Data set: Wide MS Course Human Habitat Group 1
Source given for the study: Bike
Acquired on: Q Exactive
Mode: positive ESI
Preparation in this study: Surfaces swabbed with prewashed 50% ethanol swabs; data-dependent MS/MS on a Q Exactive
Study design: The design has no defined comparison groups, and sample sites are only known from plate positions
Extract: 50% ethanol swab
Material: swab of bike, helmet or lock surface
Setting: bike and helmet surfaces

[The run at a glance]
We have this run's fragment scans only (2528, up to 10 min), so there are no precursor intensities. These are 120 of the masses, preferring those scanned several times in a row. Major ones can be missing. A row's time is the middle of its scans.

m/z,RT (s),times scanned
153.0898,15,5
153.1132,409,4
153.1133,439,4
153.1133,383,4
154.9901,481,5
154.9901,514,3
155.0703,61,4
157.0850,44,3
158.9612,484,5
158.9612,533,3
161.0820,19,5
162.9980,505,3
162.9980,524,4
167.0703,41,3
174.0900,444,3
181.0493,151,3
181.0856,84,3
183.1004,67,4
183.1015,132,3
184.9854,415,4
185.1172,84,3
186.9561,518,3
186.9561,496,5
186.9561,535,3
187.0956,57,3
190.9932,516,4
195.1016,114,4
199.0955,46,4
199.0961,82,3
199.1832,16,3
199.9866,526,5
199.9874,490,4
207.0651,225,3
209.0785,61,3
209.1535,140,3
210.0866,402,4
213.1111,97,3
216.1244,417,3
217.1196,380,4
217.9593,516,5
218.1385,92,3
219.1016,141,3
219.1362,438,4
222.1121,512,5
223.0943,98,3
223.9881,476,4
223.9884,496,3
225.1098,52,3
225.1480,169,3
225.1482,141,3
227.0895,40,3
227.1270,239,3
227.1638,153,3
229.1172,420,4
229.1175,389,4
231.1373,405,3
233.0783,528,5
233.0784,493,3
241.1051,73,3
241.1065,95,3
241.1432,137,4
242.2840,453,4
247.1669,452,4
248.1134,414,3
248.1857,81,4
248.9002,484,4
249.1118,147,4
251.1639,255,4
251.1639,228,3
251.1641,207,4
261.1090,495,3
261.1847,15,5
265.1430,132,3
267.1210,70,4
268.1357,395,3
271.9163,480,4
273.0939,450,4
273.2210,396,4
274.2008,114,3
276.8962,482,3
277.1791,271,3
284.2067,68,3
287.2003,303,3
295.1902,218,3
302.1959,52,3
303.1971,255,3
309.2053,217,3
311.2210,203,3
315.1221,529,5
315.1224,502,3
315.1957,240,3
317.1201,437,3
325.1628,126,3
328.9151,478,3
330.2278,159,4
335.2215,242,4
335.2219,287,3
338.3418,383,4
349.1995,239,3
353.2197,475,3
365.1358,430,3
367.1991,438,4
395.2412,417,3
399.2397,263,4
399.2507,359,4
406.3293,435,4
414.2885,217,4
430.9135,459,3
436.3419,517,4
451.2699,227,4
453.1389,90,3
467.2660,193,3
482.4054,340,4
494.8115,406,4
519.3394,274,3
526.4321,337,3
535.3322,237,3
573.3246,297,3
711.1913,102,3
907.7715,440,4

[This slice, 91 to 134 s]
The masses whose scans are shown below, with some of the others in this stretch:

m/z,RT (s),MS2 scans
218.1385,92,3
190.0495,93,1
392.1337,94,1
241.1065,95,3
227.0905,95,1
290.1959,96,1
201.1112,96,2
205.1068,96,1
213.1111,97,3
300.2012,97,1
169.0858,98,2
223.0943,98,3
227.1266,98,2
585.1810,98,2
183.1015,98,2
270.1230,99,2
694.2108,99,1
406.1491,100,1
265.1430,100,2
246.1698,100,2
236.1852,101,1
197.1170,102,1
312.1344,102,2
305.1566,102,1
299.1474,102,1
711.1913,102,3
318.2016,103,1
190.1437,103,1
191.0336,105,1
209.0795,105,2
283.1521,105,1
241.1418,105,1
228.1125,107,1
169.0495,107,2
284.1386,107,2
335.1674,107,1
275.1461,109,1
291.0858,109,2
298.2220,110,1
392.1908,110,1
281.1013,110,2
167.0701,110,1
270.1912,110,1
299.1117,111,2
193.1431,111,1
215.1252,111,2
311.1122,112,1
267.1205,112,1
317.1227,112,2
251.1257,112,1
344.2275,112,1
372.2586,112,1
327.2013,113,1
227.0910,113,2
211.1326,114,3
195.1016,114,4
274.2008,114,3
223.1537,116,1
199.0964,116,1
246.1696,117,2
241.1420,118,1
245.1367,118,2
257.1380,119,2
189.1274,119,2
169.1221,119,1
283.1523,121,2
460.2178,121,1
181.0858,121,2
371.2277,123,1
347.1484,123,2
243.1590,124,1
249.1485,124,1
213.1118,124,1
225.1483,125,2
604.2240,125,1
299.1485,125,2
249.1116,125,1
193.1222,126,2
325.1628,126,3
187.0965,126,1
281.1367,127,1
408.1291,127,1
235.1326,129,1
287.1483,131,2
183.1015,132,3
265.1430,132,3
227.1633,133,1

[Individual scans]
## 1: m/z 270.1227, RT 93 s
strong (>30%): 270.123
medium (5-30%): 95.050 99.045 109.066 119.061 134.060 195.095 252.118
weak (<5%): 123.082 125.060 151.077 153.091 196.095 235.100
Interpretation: The ion is C15H16N3O2+. This scan alone may not settle the call.

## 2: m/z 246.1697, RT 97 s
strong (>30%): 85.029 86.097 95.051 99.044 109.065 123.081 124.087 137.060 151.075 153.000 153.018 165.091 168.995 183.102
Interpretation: Ranked ion formulas (unconfirmed): C12H24NO4+ 0.85. The first would be C12H23NO4 as [M+H]+. If C12H24NO4+: peaks explained: 183.102 C10H15O3+, 165.091 C10H13O2+, 151.075 C9H11O2+, 109.065 C7H9O+, 99.044 C5H7O2+, 86.097 C5H12N+, 85.029 C4H5O2+. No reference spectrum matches.

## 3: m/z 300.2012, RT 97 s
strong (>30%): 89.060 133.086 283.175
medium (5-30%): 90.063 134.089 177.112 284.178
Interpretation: Hexaethylene glycol, OCCOCCOCCOCCOCCOCCO; C12H26O7, [M+NH4]+. No standard was run. Class: Organooxygen compounds.
Structure candidates for C12H26O7 [M+NH4]+, most likely first: 94% Hexaethylene glycol, OCCOCCOCCOCCOCCOCCO; 6% none of these
Assigned peaks: 89.060: C4H9O2+ (*CCOCCO); 283.175: C12H27O7+ (NH3 lost)

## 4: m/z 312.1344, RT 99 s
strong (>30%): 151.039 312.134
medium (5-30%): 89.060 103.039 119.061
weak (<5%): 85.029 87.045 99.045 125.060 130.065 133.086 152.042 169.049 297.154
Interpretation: C17H18N3O3+; most likely C17H17N3O3 as [M+H]+. No structure assigned.
Assigned peaks: 85.029: C4H5O2+; 87.045: C4H7O2+; 99.045: C5H7O2+; 103.039: C4H7O3+; 119.061: C7H7N2+; 125.060: C7H9O2+; 130.065: C9H8N+; 151.039: C8H7O3+; 312.134: C17H18N3O3+ precursor

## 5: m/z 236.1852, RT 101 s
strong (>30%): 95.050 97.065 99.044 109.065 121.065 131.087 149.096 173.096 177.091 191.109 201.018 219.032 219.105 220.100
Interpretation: Best ion formula, uncertain: C11H26NO4+. Another ion of the same compound would help confirm this.

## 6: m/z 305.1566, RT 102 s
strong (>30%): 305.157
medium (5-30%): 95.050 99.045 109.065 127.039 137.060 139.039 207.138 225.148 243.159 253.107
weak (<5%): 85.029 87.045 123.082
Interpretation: Comes out with scan 3, and together they fit one molecule, C12H26O7, as [M+NH4]+ there and [M+Na]+ here. That would make the ion C12H26NaO7+.

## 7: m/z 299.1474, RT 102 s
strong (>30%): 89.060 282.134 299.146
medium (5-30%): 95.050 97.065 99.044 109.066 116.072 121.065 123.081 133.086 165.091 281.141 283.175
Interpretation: Small ions: 121.065 C8H9O+, 99.044 C5H7O2+, 97.065 C6H9O+, 95.050 C6H7O+, 89.060 C4H9O2+. Possible markers: 89.060 (polyethylene glycol unit). Formula: undetermined. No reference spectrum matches.

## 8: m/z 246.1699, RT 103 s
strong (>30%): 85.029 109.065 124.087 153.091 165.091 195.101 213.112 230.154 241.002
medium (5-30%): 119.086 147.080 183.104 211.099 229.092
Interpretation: C12H24NO4+; most likely C12H20O4 as [M+NH4]+. No structure assigned.

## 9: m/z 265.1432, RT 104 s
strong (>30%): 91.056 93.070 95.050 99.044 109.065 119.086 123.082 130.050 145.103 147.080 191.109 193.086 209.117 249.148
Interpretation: Neutral losses: C6H10O4 to 119.086. Small ions: 119.086 C9H11+, 109.065 C7H9O+, 99.044 C5H7O2+, 95.050 C6H7O+, 93.070 C7H9+. Formula: undetermined. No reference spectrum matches.

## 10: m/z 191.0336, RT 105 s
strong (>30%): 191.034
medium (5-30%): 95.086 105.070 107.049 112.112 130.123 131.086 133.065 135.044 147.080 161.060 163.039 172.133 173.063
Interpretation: The ion is C10H7O4+.

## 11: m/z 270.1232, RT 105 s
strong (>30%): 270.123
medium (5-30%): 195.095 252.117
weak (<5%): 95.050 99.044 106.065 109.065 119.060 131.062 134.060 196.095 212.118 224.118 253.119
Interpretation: C15H16N3O2+; most likely C15H15N3O2 as [M+H]+. No structure assigned.

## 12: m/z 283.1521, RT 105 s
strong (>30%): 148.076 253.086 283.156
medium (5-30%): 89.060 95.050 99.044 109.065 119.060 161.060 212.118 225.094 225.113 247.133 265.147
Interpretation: Small ions: 119.060 C7H7N2+, 99.044 C5H7O2+, 89.060 C4H9O2+. Formula: undetermined. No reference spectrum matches.

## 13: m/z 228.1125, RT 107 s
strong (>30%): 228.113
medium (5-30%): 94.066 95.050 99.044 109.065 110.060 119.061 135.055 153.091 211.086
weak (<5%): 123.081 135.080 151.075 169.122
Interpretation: C13H14N3O+; most likely C13H13N3O as [M+H]+. No structure assigned.
Assigned peaks: 94.066: C6H8N+; 95.050: C6H7O+; 109.065: C7H9O+; 110.060: C6H8NO+; 119.061: C7H7N2+; 135.055: C7H7N2O+ (C6H7N lost); 228.113: C13H14N3O+ precursor

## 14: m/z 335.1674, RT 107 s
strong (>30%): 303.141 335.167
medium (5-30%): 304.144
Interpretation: Neutral losses: CH4O to 303.141. Ranked ion formulas (unconfirmed): C19H27O3S+ 0.42. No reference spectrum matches.

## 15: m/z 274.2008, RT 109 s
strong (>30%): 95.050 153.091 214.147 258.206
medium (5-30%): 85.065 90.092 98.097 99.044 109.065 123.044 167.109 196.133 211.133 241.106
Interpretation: Best ion formula, uncertain: C14H28NO4+. This scan alone may not settle the call.

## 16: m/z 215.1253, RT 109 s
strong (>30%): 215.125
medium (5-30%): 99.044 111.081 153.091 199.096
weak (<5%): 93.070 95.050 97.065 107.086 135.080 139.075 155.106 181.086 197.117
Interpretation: Best ion formula, uncertain: C9H20NaO4+. Another ion of the same compound would help confirm this.
Assigned peaks: 93.070: C7H9+; 95.050: C6H7O+; 97.065: C6H9O+; 99.044: C5H7O2+; 107.086: C8H11+; 111.081: C7H11O+; 155.106: C9H15O2+; 215.125: C9H20NaO4+ precursor

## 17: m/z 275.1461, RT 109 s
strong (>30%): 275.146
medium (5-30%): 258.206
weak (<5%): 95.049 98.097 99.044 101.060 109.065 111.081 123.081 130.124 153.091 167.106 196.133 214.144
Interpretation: The ion is C11H24NaO6+. Another ion of the same compound would help confirm this.

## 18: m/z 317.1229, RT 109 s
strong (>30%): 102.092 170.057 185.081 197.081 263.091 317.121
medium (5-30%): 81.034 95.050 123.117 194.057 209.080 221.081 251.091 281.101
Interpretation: The ion is C14H21O8+.
Assigned peaks: 81.034: C5H5O+; 95.050: C6H7O+; 123.117: C9H15+; 170.057: C8H10O4+•; 185.081: C9H13O4+; 194.057: C10H10O4+•; 197.081: C10H13O4+; 209.080: C11H13O4+; 221.081: C12H13O4+; 251.091: C13H15O5+; 263.091: C14H15O5+ (3 H2O lost); 281.101: C14H17O6+ (2 H2O lost); 317.121: C14H21O8+ precursor

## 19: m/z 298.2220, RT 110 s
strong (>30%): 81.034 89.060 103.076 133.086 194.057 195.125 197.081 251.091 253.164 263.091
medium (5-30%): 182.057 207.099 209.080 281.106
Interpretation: Best ion formula, uncertain: C13H32NO6+. This scan alone may not settle the call. Much of the strong signal is not assigned to this ion.

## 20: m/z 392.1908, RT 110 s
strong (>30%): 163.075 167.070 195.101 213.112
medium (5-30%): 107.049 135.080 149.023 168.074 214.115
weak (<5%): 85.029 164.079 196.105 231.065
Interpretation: Tentatively Dihydrosyringin, COc1cc(CCCO)cc(OC)c1OC1OC(CO)C(O)C(O)C1O or a related isomer (C17H26O9, [M+NH4]+). Class: Organooxygen compounds.
Assigned peaks: 85.029: C4H5O2+; 107.049: C7H7O+; 149.023: C8H5O3+; 163.075: C10H11O2+; 167.070: C9H11O3+; 195.101: C11H15O3+; 213.112: C11H17O4+

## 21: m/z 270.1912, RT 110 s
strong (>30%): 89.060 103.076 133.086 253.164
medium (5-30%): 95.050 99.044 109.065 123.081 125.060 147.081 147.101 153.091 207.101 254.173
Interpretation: [M+NH4]+ of C11H24O6; best candidate, uncertain: 2,5,8,11,14-Pentaoxahexadecan-16-ol, COCCOCCOCCOCCOCCO.
Structure candidates for C11H24O6 [M+NH4]+, most likely first: 70% 2,5,8,11,14-Pentaoxahexadecan-16-ol, COCCOCCOCCOCCOCCO; 30% none of these
Assigned peaks: 89.060: C4H9O2+; 95.050: C6H7O+; 99.044: C5H7O2+; 103.076: C5H11O2+; 109.065: C7H9O+; 125.060: C7H9O2+; 147.081: C10H11O+; 147.101: C7H15O3+; 153.091: C9H13O2+; 253.164: C11H25O6+ (NH3 lost)

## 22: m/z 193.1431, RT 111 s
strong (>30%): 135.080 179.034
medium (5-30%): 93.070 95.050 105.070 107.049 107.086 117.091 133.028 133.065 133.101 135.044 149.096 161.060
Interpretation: C9H21O4+; most likely C9H20O4 as [M+H]+. No structure assigned. Much of the strong signal is not assigned to this ion.

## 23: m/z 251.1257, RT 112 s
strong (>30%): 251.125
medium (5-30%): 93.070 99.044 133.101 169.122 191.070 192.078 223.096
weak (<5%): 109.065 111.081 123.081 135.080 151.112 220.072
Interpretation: Best ion formula, uncertain: C12H20NaO4+. This scan alone may not settle the call.
Assigned peaks: 93.070: C7H9+; 99.044: C5H7O2+; 109.065: C7H9O+; 111.081: C7H11O+; 151.112: C10H15O+; 169.122: C10H17O2+ (C2H3NaO2 lost); 251.125: C12H20NaO4+ precursor

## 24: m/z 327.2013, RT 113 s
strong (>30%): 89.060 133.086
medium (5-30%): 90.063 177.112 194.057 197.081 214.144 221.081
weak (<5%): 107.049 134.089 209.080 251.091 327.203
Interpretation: heptaethylene glycol, OCCOCCOCCOCCOCCOCCOCCO; C14H30O8, [M+H]+. No standard was run. Class: Organooxygen compounds.
Structure candidates for C14H30O8 [M+H]+, most likely first: 91% heptaethylene glycol, OCCOCCOCCOCCOCCOCCOCCO; 9% none of these
Assigned peaks: 89.060: C4H9O2+ (*CCOCCO); 107.049: C7H7O+; 177.112: C8H17O4+ (*CCOCCOCCOCCO); 327.203: C14H31O8+ precursor

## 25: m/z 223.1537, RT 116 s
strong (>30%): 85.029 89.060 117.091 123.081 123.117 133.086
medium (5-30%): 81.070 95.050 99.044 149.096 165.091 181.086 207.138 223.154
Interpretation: C10H23O5+; most likely C10H22O5 as [M+H]+. No structure assigned.
Assigned peaks: 81.070: C6H9+; 85.029: C4H5O2+; 89.060: C4H9O2+; 95.050: C6H7O+; 99.044: C5H7O2+; 117.091: C6H13O2+; 123.117: C9H15+; 223.154: C10H23O5+ precursor

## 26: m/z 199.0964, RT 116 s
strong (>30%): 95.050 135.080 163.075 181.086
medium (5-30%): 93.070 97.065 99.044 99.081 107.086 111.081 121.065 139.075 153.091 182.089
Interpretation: The ion is C10H15O4+.
Assigned peaks: 93.070: C7H9+; 95.050: C6H7O+; 97.065: C6H9O+; 99.044: C5H7O2+; 99.081: C6H11O+; 107.086: C8H11+ (C2H4O4 lost); 111.081: C7H11O+ (C3H4O3 lost); 121.065: C8H9O+ (C2H6O3 lost); 139.075: C8H11O2+ (C2H4O2 lost); 153.091: C9H13O2+ (CH2O2 lost); 163.075: C10H11O2+ (2 H2O lost); 181.086: C10H13O3+ (H2O lost)

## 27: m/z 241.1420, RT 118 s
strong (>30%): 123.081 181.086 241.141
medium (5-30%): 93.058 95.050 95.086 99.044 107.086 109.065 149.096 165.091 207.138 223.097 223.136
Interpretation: Small ions: 109.065 C7H9O+, 107.086 C8H11+, 99.044 C5H7O2+, 95.086 C7H11+, 95.050 C6H7O+. Formula: undetermined. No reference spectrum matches.

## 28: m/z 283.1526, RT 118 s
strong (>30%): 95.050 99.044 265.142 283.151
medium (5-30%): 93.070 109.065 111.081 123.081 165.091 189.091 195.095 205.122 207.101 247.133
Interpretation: Neutral losses: H2O to 265.142, 2 H2O to 247.133. Small ions: 111.081 C7H11O+, 109.065 C7H9O+, 99.044 C5H7O2+, 95.050 C6H7O+, 93.070 C7H9+. Formula: undetermined. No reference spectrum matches.

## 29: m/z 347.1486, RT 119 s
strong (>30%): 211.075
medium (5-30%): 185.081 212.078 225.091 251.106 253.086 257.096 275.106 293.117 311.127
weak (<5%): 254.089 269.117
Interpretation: Tentatively Oc1ccc2cc1-c1cc(ccc1O)CC(O)C(O)CC(O)C(O)C2 or a related isomer (C19H22O6, [M+H]+).
Structure candidates for C19H22O6 [M+H]+, most likely first: 35% Oc1ccc2cc1-c1cc(ccc1O)CC(O)C(O)CC(O)C(O)C2; 11% Oc1ccc2cc1-c1cc(ccc1O)CC(O)C(O)C(O)CC(O)C2; 54% none of these
Assigned peaks: 185.081: C9H13O4+; 211.075: C14H11O2+; 225.091: C15H13O2+; 251.106: C17H15O2+; 253.086: C16H13O3+; 257.096: C19H13O+; 269.117: C17H17O3+ (C2H6O3 lost); 275.106: C19H15O2+; 293.117: C19H17O3+ (3 H2O lost); 311.127: C19H19O4+ (2 H2O lost)

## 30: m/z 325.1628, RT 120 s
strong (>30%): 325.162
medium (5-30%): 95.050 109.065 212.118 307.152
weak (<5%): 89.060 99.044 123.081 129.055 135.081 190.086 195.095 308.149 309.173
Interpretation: C15H26NaO6+; most likely C15H26O6 as [M+Na]+. No structure assigned.
Assigned peaks: 89.060: C4H9O2+; 95.050: C6H7O+; 99.044: C5H7O2+; 109.065: C7H9O+; 129.055: C6H9O3+; 307.152: C15H24NaO5+ (H2O lost); 325.162: C15H26NaO6+ precursor

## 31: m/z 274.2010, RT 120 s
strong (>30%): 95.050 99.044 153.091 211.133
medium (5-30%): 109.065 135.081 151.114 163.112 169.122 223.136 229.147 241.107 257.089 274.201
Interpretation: Best ion formula, uncertain: C14H28NO4+.

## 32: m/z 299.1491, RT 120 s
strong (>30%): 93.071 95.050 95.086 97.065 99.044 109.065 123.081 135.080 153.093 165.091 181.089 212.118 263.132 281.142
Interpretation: Small ions: 109.065 C7H9O+, 99.044 C5H7O2+, 97.065 C6H9O+, 95.086 C7H11+, 95.050 C6H7O+. Formula: undetermined. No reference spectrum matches.

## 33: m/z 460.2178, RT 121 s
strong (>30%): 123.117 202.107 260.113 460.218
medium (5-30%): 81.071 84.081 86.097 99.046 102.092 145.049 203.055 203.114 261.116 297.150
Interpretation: Best ion formula, uncertain: C21H34NO10+.
Structure candidates for C21H33NO10 [M+H]+, most likely first: 11% CC1(C)CC(OC(=O)CCC(=O)O)CC(C)(C)N1CCOC(=O)CCC(=O)OCC(=O)O (in silico); 89% none of these
Assigned peaks: 84.081: C5H10N+; 86.097: C5H12N+; 102.092: C5H12NO+; 123.117: C9H15+; 145.049: C6H9O4+; 202.107: C9H16NO4+; 203.055: C8H11O6+; 260.113: C11H18NO6+; 297.150: C19H21O3+; 460.218: C21H34NO10+ precursor

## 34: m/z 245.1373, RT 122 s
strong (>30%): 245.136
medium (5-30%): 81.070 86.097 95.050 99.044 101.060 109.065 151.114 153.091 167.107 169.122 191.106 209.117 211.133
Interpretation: Neutral losses: 2 H2O to 209.117, 3 H2O to 191.106. Small ions: 169.122 C10H17O2+, 109.065 C7H9O+, 101.060 C5H9O2+, 99.044 C5H7O2+, 95.050 C6H7O+, 86.097 C5H12N+, 81.070 C6H9+. Possible markers: 86.097 (leucine or isoleucine immonium). Formula: undetermined. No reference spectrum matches.

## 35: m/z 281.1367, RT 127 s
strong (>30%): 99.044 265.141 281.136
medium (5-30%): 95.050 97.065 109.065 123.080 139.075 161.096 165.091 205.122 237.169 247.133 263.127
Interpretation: Neutral losses: H2O to 263.127. Small ions: 109.065 C7H9O+, 99.044 C5H7O2+, 97.065 C6H9O+, 95.050 C6H7O+. Ranked ion formulas (unconfirmed): C13H22NaO5+ 0.13. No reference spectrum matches.

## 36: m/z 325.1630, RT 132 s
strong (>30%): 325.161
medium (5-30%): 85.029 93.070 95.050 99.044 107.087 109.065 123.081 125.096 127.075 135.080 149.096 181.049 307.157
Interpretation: C15H26NaO6+; most likely C15H26O6 as [M+Na]+. No structure assigned.
Assigned peaks: 85.029: C4H5O2+; 93.070: C7H9+; 95.050: C6H7O+; 99.044: C5H7O2+; 109.065: C7H9O+; 127.075: C7H11O2+; 325.161: C15H26NaO6+ precursor

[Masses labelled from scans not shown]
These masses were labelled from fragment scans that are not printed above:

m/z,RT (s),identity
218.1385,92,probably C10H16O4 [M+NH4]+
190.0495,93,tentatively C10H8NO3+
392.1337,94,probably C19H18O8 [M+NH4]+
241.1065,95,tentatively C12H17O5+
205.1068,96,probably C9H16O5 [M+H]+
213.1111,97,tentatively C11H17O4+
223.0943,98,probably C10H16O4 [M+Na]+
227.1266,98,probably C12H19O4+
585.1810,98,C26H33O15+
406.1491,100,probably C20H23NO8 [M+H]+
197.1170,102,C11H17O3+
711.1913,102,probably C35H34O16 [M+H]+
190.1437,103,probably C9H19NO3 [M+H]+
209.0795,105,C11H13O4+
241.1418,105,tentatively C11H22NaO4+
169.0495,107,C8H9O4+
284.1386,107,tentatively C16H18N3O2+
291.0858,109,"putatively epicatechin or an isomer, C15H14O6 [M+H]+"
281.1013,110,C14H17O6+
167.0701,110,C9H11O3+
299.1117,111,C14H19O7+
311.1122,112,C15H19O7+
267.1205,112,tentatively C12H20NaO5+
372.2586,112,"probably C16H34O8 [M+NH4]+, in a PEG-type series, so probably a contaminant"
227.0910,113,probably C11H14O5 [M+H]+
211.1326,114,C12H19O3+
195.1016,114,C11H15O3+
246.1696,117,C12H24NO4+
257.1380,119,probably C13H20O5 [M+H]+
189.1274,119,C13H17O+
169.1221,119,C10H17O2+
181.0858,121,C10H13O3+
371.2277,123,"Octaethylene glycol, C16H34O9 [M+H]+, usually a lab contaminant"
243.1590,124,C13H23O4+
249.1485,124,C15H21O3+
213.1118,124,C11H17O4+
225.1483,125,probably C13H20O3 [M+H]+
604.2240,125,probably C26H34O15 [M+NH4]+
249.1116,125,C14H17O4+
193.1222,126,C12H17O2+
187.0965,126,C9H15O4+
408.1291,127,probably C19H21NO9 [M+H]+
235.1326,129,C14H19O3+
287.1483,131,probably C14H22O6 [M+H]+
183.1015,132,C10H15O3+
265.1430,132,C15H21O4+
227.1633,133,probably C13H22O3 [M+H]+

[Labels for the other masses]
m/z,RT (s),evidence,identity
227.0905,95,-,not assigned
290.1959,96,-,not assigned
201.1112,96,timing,probably [M+H]+ of the molecule that gives 218.1385 (C10H16O4)
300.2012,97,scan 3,"Hexaethylene glycol, C12H26O7 [M+NH4]+, usually a lab contaminant"
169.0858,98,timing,probably [M+H-2H2O]+ of the molecule that gives 205.1068 (C9H16O5)
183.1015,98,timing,probably [M+H-H2O]+ of the molecule that gives 223.0943 (C10H16O4)
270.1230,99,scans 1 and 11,probably C15H15N3O2 [M+H]+
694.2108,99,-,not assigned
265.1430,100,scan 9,not assigned
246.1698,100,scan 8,probably C12H20O4 [M+NH4]+
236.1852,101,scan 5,tentatively C11H26NO4+
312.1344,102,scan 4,probably C17H17N3O3 [M+H]+
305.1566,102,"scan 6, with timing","probably [M+Na]+ of the molecule that gives 300.2012 (Hexaethylene glycol), usually a lab contaminant"
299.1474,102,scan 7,not assigned
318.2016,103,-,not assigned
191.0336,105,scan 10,probably C10H7O4+
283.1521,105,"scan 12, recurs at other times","not assigned (perhaps background, or a peak's tail)"
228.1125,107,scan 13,probably C13H13N3O [M+H]+
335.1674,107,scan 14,not assigned
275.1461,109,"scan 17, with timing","probably [M+Na]+ of the molecule that gives 270.1912 (tentatively 2,5,8,11,14-Pentaoxahexadecan-16-ol), usually a lab contaminant"
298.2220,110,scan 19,tentatively C13H32NO6+ (the spectrum may be mixed)
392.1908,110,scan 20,"tentatively Dihydrosyringin or an isomer, C17H26O9 [M+NH4]+"
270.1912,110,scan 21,"tentatively 2,5,8,11,14-Pentaoxahexadecan-16-ol, C11H24O6 [M+NH4]+, usually a lab contaminant"
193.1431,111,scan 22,probably C9H20O4 [M+H]+ (the spectrum may be mixed)
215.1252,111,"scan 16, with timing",probably [M+Na]+ of the molecule that gives 193.1431 (C9H20O4)
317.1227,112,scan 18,C14H21O8+
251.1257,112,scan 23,tentatively C12H20NaO4+
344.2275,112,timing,"probably [M+NH4]+ of the molecule that gives 327.2013 (heptaethylene glycol), usually a lab contaminant"
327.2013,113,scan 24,"heptaethylene glycol, C14H30O8 [M+H]+, usually a lab contaminant"
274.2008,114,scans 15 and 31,tentatively C14H28NO4+
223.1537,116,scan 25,probably C10H22O5 [M+H]+
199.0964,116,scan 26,C10H15O4+
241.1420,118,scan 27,not assigned
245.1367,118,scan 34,not assigned
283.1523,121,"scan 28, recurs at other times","not assigned (perhaps background, or a peak's tail)"
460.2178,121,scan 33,tentatively C21H34NO10+
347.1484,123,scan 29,"tentatively Oc1ccc2cc1-c1cc(ccc1O)CC(O)C(O)CC(O)C(O)C2 or an isomer, C19H22O6 [M+H]+"
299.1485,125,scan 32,not assigned
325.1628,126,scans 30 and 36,probably C15H26O6 [M+Na]+
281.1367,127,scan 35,not assigned

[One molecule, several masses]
- At 92 s, 2 masses probably come from one molecule, C10H16O4: 218.1385 [M+NH4]+ and 201.1112 [M+H]+.
- At 96 s, 2 masses probably come from one molecule, C9H16O5: 205.1068 [M+H]+ and 169.0858 [M+H-2H2O]+.
- At 97 s, 2 masses probably come from one molecule, Hexaethylene glycol (C12H26O7), usually a lab contaminant: 300.2012 [M+NH4]+ and 305.1566 [M+Na]+.
- At 98 s, 2 masses probably come from one molecule, C10H16O4: 223.0943 [M+Na]+ and 183.1015 [M+H-H2O]+.
- At 110 s, 2 masses probably come from one molecule, tentatively 2,5,8,11,14-Pentaoxahexadecan-16-ol (C11H24O6), usually a lab contaminant: 270.1912 [M+NH4]+ and 275.1461 [M+Na]+.
- At 111 s, 2 masses probably come from one molecule, C9H20O4: 193.1431 [M+H]+ and 215.1252 [M+Na]+.
- At 113 s, 2 masses probably come from one molecule, heptaethylene glycol (C14H30O8), usually a lab contaminant: 327.2013 [M+H]+ and 344.2275 [M+NH4]+.